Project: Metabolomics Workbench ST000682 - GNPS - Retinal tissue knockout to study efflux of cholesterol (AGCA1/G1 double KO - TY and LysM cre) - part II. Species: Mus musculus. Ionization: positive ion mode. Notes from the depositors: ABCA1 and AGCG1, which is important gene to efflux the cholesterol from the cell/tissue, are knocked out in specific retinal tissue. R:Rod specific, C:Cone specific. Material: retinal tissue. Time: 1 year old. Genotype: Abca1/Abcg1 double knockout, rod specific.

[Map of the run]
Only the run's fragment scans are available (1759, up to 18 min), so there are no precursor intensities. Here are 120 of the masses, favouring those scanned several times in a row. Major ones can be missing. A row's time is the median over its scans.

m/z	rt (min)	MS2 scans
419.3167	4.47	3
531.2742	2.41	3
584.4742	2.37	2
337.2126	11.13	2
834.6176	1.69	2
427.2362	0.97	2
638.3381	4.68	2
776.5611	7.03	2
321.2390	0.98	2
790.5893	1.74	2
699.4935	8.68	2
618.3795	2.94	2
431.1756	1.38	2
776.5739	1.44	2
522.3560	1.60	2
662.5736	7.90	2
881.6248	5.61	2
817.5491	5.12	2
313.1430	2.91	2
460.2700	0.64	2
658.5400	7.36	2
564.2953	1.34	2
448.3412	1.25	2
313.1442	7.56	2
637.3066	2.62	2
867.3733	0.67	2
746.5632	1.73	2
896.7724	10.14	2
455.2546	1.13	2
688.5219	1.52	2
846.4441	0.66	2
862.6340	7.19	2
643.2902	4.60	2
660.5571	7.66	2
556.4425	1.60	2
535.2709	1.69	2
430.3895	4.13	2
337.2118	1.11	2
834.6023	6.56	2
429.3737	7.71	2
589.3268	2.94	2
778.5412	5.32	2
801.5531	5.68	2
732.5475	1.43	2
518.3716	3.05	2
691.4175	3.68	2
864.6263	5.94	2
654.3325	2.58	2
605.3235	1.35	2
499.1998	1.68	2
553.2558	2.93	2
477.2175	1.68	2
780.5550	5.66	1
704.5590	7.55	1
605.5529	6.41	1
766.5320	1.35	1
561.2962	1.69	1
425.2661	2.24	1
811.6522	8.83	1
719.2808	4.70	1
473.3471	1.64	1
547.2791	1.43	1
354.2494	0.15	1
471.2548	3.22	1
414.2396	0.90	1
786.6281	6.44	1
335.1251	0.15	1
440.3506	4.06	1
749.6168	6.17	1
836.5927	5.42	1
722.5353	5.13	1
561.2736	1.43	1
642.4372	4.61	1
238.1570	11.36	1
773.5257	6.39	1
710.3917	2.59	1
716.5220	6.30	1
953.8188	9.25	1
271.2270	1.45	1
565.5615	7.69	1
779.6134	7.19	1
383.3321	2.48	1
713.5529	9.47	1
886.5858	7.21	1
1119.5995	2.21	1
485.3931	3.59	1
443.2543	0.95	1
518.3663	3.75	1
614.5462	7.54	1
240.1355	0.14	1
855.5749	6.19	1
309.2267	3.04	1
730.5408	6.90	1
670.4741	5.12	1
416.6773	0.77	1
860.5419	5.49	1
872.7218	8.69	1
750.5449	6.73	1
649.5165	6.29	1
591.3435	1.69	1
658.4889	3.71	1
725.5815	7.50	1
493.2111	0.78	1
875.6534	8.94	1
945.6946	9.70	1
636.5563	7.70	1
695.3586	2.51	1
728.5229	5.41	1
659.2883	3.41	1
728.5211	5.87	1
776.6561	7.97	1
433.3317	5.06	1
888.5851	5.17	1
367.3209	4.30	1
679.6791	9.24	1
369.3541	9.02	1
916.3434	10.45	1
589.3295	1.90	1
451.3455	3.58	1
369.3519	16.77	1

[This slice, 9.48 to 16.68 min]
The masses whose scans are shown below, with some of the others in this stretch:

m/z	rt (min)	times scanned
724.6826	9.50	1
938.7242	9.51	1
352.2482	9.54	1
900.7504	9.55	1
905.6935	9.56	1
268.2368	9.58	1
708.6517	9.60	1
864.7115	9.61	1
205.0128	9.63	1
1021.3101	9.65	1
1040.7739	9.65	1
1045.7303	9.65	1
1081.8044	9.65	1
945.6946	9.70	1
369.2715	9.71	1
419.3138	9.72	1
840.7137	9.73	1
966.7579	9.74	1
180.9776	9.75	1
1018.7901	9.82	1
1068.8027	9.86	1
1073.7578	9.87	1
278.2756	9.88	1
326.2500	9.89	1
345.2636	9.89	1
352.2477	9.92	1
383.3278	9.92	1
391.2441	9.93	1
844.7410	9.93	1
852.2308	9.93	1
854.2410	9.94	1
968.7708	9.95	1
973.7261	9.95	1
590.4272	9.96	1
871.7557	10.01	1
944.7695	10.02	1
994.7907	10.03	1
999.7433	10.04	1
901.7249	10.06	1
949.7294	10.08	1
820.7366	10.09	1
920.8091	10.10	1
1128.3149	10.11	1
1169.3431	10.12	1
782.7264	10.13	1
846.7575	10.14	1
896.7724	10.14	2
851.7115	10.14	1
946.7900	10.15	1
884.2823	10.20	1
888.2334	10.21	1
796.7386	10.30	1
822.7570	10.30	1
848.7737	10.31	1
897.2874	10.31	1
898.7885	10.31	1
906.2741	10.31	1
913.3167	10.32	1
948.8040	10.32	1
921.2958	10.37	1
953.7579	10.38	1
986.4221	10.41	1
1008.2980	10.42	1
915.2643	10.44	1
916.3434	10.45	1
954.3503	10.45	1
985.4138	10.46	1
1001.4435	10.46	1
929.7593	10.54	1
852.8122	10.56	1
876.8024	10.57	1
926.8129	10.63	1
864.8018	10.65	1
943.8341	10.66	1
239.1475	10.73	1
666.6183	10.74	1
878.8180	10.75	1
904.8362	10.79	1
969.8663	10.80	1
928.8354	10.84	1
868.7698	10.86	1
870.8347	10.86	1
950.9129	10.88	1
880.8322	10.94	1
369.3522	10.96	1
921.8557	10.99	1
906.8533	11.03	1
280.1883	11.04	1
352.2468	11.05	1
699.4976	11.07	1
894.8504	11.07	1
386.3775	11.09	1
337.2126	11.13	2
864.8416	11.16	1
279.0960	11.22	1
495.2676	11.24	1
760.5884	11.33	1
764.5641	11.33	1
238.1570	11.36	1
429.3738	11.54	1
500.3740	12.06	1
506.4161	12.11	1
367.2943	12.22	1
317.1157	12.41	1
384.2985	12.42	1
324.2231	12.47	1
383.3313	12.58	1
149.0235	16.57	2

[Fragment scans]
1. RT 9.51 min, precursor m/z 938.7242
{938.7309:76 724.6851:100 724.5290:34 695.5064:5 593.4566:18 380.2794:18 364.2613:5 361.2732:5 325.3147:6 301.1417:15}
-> Best ion formula, uncertain: C61H96NO6+.

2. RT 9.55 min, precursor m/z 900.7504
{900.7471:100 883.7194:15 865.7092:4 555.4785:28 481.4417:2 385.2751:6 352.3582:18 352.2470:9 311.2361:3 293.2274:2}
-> The ion is C59H98NO5+. Likely class: Glycerolipids.
Peak assignments: 293.2274 = C22H29+; 311.2361 = C22H31O+; 352.3582 = C23H46NO+; 385.2751 = C25H37O3+; 481.4417 = C34H57O+; 555.4785 = C37H63O3+; 865.7092 = C59H93O4+ (loss of H2O + NH3); 883.7194 = C59H95O5+ (loss of NH3); 900.7471 = C59H98NO5+ precursor

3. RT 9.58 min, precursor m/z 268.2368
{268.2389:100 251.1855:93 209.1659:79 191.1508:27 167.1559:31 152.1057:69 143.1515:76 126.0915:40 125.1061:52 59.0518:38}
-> Unknown.

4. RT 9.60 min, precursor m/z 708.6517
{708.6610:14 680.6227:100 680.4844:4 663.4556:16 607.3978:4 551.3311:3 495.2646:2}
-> Candidate ion formulas, none certain: C44H86NO5+ 0.53. Neutral losses: C2H4 to 680.6227.

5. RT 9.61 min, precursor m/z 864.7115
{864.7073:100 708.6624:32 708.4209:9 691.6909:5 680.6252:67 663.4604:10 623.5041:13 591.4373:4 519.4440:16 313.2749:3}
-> Best ion formula, uncertain: C55H94NO6+.
Peak assignments: 313.2749 = C19H37O3+; 623.5041 = C41H67O4+; 680.6252 = C50H80+•; 864.7073 = C55H94NO6+ precursor

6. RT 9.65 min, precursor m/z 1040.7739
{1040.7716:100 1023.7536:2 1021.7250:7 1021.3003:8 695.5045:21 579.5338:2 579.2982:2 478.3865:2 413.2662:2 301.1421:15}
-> Best ion formula, uncertain: C67H103NNaO6+. Another ion of the same compound would help confirm this.
Peak assignments: 301.1421 = C16H22NaO4+; 413.2662 = C24H38NaO4+; 478.3865 = C27H53NNaO4+; 1040.7716 = C67H103NNaO6+ precursor

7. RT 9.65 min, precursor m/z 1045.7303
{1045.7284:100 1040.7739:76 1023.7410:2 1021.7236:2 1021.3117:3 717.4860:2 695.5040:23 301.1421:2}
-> Best ion formula, uncertain: C69H98NaO6+.

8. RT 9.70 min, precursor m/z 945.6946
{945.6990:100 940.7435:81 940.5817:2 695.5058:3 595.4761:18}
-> The ion is C61H94NaO6+. Another ion of the same compound would help confirm this.

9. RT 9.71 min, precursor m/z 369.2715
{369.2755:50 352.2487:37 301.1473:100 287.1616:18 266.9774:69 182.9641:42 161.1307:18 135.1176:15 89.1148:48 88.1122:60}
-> By mass alone: 135.1176 C10H15+, 88.1122 C5H14N+.

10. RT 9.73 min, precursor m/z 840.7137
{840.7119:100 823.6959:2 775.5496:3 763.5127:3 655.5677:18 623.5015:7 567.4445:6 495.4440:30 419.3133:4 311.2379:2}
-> The ion is C53H94NO6+. Likely class: Glycerolipids.
Peak assignments: 311.2379 = C22H31O+; 567.4445 = C37H59O4+; 655.5677 = C43H75O4+ (loss of C10H19NO2); 840.7119 = C53H94NO6+ precursor

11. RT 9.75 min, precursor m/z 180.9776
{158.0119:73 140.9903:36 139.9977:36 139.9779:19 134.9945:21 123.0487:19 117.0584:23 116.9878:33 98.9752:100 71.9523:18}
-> Probably not a sample metabolite as such: iron adduct ion, FeC7H9S+.

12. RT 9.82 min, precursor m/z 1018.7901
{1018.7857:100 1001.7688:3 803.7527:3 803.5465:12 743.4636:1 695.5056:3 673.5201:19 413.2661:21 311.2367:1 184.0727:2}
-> The ion is C67H104NO6+. Likely class: Glycerolipids. This scan alone may not settle the call.
Peak assignments: 673.5201 = C45H69O4+; 695.5056 = C47H67O4+; 803.5465 = C53H73NO5+•; 1018.7857 = C67H104NO6+ precursor

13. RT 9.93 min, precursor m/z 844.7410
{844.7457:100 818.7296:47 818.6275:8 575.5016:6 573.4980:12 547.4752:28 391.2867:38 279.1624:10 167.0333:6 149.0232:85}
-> Best ion formula, uncertain: C53H98NO6+.
Peak assignments: 149.0232 = C8H5O3+; 279.1624 = C19H21NO+•; 391.2867 = C24H39O4+; 547.4752 = C35H63O4+; 844.7457 = C53H98NO6+ precursor

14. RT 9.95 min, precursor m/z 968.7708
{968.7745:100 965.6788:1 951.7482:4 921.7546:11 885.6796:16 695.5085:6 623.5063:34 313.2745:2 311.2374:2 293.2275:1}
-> The ion is C63H102NO6+. Likely class: Glycerolipids.
Peak assignments: 311.2374 = C22H31O+; 313.2745 = C19H37O3+; 623.5063 = C41H67O4+; 695.5085 = C47H67O4+; 921.7546 = C62H99NO4+•; 951.7482 = C63H99O6+ (loss of NH3); 968.7745 = C63H102NO6+ precursor

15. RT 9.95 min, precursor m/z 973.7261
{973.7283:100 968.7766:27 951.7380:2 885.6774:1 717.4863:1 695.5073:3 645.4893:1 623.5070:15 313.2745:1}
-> The ion is C63H98NaO6+.

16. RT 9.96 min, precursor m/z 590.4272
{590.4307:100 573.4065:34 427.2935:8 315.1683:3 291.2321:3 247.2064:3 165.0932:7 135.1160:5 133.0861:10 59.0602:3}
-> By mass alone: 133.0861 C6H13O3+, 59.0602 C2H7N2+.

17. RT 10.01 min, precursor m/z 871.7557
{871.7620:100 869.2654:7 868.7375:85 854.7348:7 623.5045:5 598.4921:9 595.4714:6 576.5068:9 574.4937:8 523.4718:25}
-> Best ion formula, uncertain: C55H100NO6+. The selected precursor is its M+1 isotope peak.

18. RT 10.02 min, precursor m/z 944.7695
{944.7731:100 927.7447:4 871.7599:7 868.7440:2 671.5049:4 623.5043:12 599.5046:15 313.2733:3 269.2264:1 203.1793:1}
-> triacylglycerol; TG 58:10; C61H98O6; [M+NH4]+.
Peak assignments: 203.1793 = C15H23+; 269.2264 = C20H29+; 313.2733 = C19H37O3+; 599.5046 = C39H67O4+; 623.5043 = C41H67O4+; 671.5049 = C45H67O4+; 868.7440 = C55H98NO6+ (loss of C6H4); 871.7599 = C59H99O4+ (loss of C2H3NO2); 927.7447 = C61H99O6+ (loss of NH3); 944.7731 = C61H102NO6+ precursor

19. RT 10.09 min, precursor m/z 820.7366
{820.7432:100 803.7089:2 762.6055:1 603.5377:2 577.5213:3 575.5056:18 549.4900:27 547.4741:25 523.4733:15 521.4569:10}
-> triacylglycerol; TG 48:2; C51H94O6; [M+NH4]+.
Peak assignments: 521.4569 = C33H61O4+; 523.4733 = C33H63O4+; 547.4741 = C35H63O4+; 549.4900 = C35H65O4+; 575.5056 = C37H67O4+; 577.5213 = C37H69O4+; 603.5377 = C39H71O4+; 820.7432 = C51H98NO6+ precursor

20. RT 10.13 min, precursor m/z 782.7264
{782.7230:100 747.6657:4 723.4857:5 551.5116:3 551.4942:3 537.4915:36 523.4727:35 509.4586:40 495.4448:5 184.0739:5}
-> triacylglycerol; TG 45:0; C48H92O6; [M+NH4]+.
Peak assignments: 509.4586 = C32H61O4+; 523.4727 = C33H63O4+; 537.4915 = C34H65O4+; 782.7230 = C48H96NO6+ precursor

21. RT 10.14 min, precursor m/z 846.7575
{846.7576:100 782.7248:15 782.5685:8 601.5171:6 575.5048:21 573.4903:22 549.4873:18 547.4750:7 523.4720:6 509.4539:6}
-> The ion is C53H100NO6+.
Peak assignments: 523.4720 = C33H63O4+; 547.4750 = C35H63O4+; 549.4873 = C35H65O4+; 573.4903 = C37H65O4+; 575.5048 = C37H67O4+; 782.7248 = C48H96NO6+ (loss of C5H4); 846.7576 = C53H100NO6+ precursor

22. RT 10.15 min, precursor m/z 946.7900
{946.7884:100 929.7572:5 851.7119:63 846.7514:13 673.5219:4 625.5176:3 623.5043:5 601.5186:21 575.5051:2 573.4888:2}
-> The ion is C61H104NO6+.
Peak assignments: 601.5186 = C39H69O4+; 623.5043 = C41H67O4+; 625.5176 = C41H69O4+; 673.5219 = C45H69O4+; 846.7514 = C60H96NO+; 851.7119 = C55H95O6+ (loss of C6H9N); 929.7572 = C61H101O6+ (loss of NH3); 946.7884 = C61H104NO6+ precursor

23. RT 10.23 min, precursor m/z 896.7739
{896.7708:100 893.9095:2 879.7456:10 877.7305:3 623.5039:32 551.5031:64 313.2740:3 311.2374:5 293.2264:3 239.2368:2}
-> [M+NH4]+ of TG 54:6, C57H98O6 (rule-based lipid annotation).
Peak assignments: 311.2374 = C22H31O+; 313.2740 = C19H37O3+; 551.5031 = C35H67O4+; 623.5039 = C41H67O4+; 879.7456 = C57H99O6+ (loss of NH3); 896.7708 = C57H102NO6+ precursor

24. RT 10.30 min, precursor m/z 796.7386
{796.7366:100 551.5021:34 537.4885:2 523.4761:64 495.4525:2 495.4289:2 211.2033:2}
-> Level 3: TG 46:0 | C49H94O6 | [M+NH4]+.
Peak assignments: 551.5021 = C35H67O4+; 796.7366 = C49H98NO6+ precursor

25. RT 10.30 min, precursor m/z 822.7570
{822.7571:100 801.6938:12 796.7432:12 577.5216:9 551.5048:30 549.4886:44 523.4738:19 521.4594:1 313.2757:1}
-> The ion is C51H100NO6+.
Peak assignments: 523.4738 = C33H63O4+; 549.4886 = C35H65O4+; 551.5048 = C35H67O4+; 577.5216 = C37H69O4+; 796.7432 = C49H98NO6+ (loss of C2H2); 822.7571 = C51H100NO6+ precursor

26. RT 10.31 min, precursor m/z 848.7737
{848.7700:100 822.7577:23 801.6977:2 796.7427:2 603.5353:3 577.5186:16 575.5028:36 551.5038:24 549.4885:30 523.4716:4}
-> The ion is C53H102NO6+.
Peak assignments: 523.4716 = C33H63O4+; 549.4885 = C35H65O4+; 551.5038 = C35H67O4+; 575.5028 = C37H67O4+; 577.5186 = C37H69O4+; 603.5353 = C39H71O4+; 796.7427 = C49H98NO6+ (loss of C4H4); 822.7577 = C51H100NO6+ (loss of C2H2); 848.7700 = C53H102NO6+ precursor

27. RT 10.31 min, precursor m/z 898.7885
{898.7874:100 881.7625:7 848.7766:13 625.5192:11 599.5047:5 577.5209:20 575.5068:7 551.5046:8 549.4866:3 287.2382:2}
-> The ion is C57H104NO6+.
Peak assignments: 287.2382 = C20H31O+; 549.4866 = C35H65O4+; 551.5046 = C35H67O4+; 575.5068 = C37H67O4+; 577.5209 = C37H69O4+; 599.5047 = C39H67O4+; 625.5192 = C41H69O4+; 848.7766 = C53H102NO6+ (loss of C4H2); 881.7625 = C57H101O6+ (loss of NH3); 898.7874 = C57H104NO6+ precursor

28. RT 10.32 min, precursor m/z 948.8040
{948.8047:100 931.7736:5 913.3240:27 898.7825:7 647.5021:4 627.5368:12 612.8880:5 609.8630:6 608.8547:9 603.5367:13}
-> [M+NH4]+ of TG 58:8, C61H102O6 (rule-based lipid annotation).
Peak assignments: 603.5367 = C39H71O4+; 627.5368 = C41H71O4+; 647.5021 = C43H67O4+; 931.7736 = C61H103O6+ (loss of NH3); 948.8047 = C61H106NO6+ precursor

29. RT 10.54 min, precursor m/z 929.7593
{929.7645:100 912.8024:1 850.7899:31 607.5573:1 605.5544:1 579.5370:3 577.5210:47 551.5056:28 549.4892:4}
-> Best ion formula, uncertain: C59H102NaO6+.
Peak assignments: 551.5056 = C35H67O4+; 577.5210 = C37H69O4+; 579.5370 = C37H71O4+; 929.7645 = C59H102NaO6+ precursor

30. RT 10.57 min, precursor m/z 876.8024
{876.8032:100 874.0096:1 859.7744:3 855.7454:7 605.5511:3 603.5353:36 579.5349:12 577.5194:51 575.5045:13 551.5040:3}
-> Level 3: TG 52:2 | C55H102O6 | [M+NH4]+. Only the total of carbons and double bonds is known.
Peak assignments: 551.5040 = C35H67O4+; 575.5045 = C37H67O4+; 577.5194 = C37H69O4+; 579.5349 = C37H71O4+; 603.5353 = C39H71O4+; 605.5511 = C39H73O4+; 859.7744 = C55H103O6+ (loss of NH3); 876.8032 = C55H106NO6+ precursor

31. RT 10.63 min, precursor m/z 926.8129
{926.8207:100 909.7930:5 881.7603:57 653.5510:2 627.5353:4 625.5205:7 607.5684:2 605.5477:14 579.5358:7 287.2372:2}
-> [M+NH4]+ of TG 56:5, C59H104O6 (rule-based lipid annotation). Sum composition; the individual chains are not resolved.
Peak assignments: 579.5358 = C37H71O4+; 625.5205 = C41H69O4+; 627.5353 = C41H71O4+; 881.7603 = C57H101O6+ (loss of C2H7N); 909.7930 = C59H105O6+ (loss of NH3); 926.8207 = C59H108NO6+ precursor

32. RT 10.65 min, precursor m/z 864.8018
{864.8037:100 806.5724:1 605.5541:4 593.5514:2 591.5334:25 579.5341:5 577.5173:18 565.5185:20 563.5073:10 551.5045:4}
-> Lipid: TG 51:1 (C54H102O6, [M+NH4]+).
Peak assignments: 551.5045 = C35H67O4+; 563.5073 = C36H67O4+; 565.5185 = C36H69O4+; 579.5341 = C37H71O4+; 591.5334 = C38H71O4+; 593.5514 = C38H73O4+; 605.5541 = C39H73O4+; 864.8037 = C54H106NO6+ precursor

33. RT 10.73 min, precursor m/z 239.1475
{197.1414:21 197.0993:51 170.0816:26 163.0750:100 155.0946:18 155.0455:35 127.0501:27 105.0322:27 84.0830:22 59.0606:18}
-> By mass alone: 59.0606 C2H7N2+.

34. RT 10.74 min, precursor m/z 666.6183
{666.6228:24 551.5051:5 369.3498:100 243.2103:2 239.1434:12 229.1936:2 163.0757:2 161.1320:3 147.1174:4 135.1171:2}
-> Level 3: CE 18:2 | C45H76O2 | [M+NH4]+. Double-bond position and branching are not determined.
Peak assignments: 239.1434 = C17H19O+; 666.6228 = C45H80NO2+ precursor

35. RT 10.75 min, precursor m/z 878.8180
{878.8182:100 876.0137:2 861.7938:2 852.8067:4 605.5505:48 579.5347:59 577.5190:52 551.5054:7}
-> [M+NH4]+ of TG 52:1, C55H104O6 (rule-based lipid annotation).
Peak assignments: 551.5054 = C35H67O4+; 577.5190 = C37H69O4+; 579.5347 = C37H71O4+; 605.5505 = C39H73O4+; 852.8067 = C53H106NO6+ (loss of C2H2); 878.8182 = C55H108NO6+ precursor

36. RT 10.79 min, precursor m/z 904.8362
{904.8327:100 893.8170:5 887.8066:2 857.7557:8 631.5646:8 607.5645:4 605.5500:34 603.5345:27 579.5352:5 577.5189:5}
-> Level 3: TG 54:2 | C57H106O6 | [M+NH4]+.
Peak assignments: 577.5189 = C37H69O4+; 579.5352 = C37H71O4+; 603.5345 = C39H71O4+; 605.5500 = C39H73O4+; 607.5645 = C39H75O4+; 631.5646 = C41H75O4+; 887.8066 = C57H107O6+ (loss of NH3); 904.8327 = C57H110NO6+ precursor

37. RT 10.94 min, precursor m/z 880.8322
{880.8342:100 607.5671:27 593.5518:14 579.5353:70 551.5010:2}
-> triacylglycerol; TG 52:0; C55H106O6; [M+NH4]+.
Peak assignments: 579.5353 = C37H71O4+; 593.5518 = C38H73O4+; 607.5671 = C39H75O4+; 880.8342 = C55H110NO6+ precursor

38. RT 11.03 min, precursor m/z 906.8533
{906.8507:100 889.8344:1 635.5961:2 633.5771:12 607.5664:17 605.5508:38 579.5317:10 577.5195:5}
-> Level 3: TG 54:1 | C57H108O6 | [M+NH4]+. Only the total of carbons and double bonds is known.
Peak assignments: 577.5195 = C37H69O4+; 605.5508 = C39H73O4+; 607.5664 = C39H75O4+; 635.5961 = C41H79O4+; 906.8507 = C57H112NO6+ precursor

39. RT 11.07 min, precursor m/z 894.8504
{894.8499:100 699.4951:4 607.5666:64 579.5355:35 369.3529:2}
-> Level 3: TG 53:0 | C56H108O6 | [M+NH4]+.
Peak assignments: 579.5355 = C37H71O4+; 607.5666 = C39H75O4+; 894.8499 = C56H112NO6+ precursor

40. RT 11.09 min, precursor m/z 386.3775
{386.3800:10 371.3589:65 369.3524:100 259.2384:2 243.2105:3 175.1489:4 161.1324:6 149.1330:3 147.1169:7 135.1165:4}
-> The ion is C27H48N+.
Peak assignments: 135.1165 = C10H15+; 147.1169 = C11H15+; 161.1324 = C12H17+; 369.3524 = C27H45+ (loss of NH3); 386.3800 = C27H48N+ precursor

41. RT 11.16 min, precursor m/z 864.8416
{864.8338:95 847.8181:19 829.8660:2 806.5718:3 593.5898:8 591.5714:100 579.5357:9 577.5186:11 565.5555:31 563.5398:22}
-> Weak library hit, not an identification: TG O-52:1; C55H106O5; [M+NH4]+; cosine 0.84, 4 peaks. Neutral losses: NH3 to 847.8181.

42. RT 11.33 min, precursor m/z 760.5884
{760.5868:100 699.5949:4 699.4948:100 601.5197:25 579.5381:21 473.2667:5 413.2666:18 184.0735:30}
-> Best ion formula, uncertain: C42H83NO8P+.

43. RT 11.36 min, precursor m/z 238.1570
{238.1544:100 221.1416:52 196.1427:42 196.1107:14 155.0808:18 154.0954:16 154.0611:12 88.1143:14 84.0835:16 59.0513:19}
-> Neutral losses: C3H6 to 196.1107.

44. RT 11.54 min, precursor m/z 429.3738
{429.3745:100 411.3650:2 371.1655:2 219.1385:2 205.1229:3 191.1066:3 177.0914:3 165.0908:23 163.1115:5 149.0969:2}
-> The ion is C29H49O2+. Likely class: Prenol lipids.
Peak assignments: 149.0969 = C10H13O+; 163.1115 = C11H15O+; 165.0908 = C10H13O2+; 177.0914 = C11H13O2+; 191.1066 = C12H15O2+; 205.1229 = C13H17O2+; 219.1385 = C14H19O2+; 411.3650 = C29H47O+ (loss of H2O); 429.3745 = C29H49O2+ precursor

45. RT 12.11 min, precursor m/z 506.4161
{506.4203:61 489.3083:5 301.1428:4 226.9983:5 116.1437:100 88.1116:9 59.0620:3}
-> By mass alone: 116.1437 C7H18N+, 88.1116 C5H14N+.

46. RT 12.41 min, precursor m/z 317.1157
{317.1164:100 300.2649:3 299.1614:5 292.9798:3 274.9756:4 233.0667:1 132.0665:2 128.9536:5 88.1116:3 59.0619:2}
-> By mass alone: 132.0665 C5H10NO3+, 88.1116 C5H14N+.

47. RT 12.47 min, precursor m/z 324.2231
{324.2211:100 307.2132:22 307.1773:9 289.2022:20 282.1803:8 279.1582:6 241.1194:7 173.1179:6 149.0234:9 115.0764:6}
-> By mass alone: 115.0764 C6H11O2+.

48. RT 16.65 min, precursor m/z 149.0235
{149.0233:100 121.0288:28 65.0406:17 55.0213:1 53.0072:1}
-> The ion is C8H5O3+.
Peak assignments: 121.0288 = C7H5O2+ (loss of CO); 149.0233 = C8H5O3+ precursor

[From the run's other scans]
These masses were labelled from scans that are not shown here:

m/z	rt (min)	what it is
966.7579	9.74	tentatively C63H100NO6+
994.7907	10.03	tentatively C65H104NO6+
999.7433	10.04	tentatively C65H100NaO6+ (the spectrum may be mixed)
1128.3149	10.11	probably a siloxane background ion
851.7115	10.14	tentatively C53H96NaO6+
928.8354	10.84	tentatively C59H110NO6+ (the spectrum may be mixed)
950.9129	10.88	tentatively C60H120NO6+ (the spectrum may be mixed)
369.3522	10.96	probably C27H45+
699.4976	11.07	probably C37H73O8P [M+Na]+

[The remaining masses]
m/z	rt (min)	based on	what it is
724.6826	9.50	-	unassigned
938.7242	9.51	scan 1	tentatively C61H96NO6+
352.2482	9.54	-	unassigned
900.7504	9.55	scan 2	C59H98NO5+
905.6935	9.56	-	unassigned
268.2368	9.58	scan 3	unassigned
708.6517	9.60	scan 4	unassigned
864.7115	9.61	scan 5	tentatively C55H94NO6+
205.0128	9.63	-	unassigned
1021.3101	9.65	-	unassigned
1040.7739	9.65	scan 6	tentatively C67H103NNaO6+
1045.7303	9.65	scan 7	tentatively C69H98NaO6+
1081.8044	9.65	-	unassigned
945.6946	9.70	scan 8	probably C61H94NaO6+
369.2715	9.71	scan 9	unassigned
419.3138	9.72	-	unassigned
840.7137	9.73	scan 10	C53H94NO6+
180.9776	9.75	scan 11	probably an iron adduct ion
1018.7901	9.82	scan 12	probably C67H104NO6+
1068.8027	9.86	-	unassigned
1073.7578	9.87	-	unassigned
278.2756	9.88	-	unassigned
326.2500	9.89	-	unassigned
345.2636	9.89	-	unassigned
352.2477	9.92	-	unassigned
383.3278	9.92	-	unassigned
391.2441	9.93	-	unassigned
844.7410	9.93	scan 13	tentatively C53H98NO6+
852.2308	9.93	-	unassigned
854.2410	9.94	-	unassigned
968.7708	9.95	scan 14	C63H102NO6+
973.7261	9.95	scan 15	probably C63H98NaO6+
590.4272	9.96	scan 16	unassigned
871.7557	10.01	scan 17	perhaps an isotope peak of C55H100NO6+
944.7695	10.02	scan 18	TG 58:10, C61H98O6 [M+NH4]+
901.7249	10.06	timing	probably [M+Na]+ of the molecule that gives 896.7724 (TG 54:6)
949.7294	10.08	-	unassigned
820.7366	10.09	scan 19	TG 48:2, C51H94O6 [M+NH4]+
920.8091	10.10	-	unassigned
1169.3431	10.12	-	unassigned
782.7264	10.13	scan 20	TG 45:0, C48H92O6 [M+NH4]+
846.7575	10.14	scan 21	C53H100NO6+
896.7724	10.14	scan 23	TG 54:6, C57H98O6 [M+NH4]+
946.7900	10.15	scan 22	C61H104NO6+
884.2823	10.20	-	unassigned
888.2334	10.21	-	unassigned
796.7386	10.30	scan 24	TG 46:0, C49H94O6 [M+NH4]+
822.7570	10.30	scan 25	C51H100NO6+
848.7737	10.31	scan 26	C53H102NO6+
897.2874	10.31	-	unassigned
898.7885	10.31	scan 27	C57H104NO6+
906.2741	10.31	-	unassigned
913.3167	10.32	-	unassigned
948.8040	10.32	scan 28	TG 58:8, C61H102O6 [M+NH4]+
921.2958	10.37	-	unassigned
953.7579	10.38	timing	probably [M+Na]+ of the molecule that gives 948.8040 (TG 58:8)
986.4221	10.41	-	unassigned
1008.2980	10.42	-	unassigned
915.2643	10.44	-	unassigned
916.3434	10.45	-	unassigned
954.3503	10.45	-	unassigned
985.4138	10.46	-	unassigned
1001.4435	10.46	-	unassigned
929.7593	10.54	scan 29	tentatively C59H102NaO6+
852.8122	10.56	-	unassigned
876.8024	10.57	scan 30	TG 52:2, C55H102O6 [M+NH4]+
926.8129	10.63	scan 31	TG 56:5, C59H104O6 [M+NH4]+
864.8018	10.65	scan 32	TG 51:1, C54H102O6 [M+NH4]+
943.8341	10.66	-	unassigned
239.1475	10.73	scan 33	unassigned
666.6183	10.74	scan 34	CE 18:2, C45H76O2 [M+NH4]+
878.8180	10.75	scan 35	TG 52:1, C55H104O6 [M+NH4]+
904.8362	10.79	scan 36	TG 54:2, C57H106O6 [M+NH4]+
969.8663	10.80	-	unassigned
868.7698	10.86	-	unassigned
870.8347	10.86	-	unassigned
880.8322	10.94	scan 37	TG 52:0, C55H106O6 [M+NH4]+
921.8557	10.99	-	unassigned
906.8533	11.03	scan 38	TG 54:1, C57H108O6 [M+NH4]+
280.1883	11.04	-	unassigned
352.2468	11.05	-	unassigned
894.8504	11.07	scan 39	TG 53:0, C56H108O6 [M+NH4]+
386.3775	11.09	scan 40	C27H48N+
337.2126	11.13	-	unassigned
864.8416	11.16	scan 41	unassigned
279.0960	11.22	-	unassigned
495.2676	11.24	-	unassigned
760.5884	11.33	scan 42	tentatively C42H83NO8P+
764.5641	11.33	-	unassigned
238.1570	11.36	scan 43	unassigned
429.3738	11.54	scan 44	C29H49O2+
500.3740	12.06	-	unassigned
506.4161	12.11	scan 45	unassigned
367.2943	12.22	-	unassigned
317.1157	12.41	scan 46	unassigned
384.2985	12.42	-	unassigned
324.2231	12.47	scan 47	unassigned
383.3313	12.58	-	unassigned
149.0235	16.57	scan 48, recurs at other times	C8H5O3+ (perhaps background, or a peak's tail)

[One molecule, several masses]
- At 10.14 min, 2 masses probably come from one molecule, TG 54:6 (C57H98O6): 896.7724 [M+NH4]+ and 901.7249 [M+Na]+.
- At 10.32 min, 2 masses probably come from one molecule, TG 58:8 (C61H102O6): 948.8040 [M+NH4]+ and 953.7579 [M+Na]+.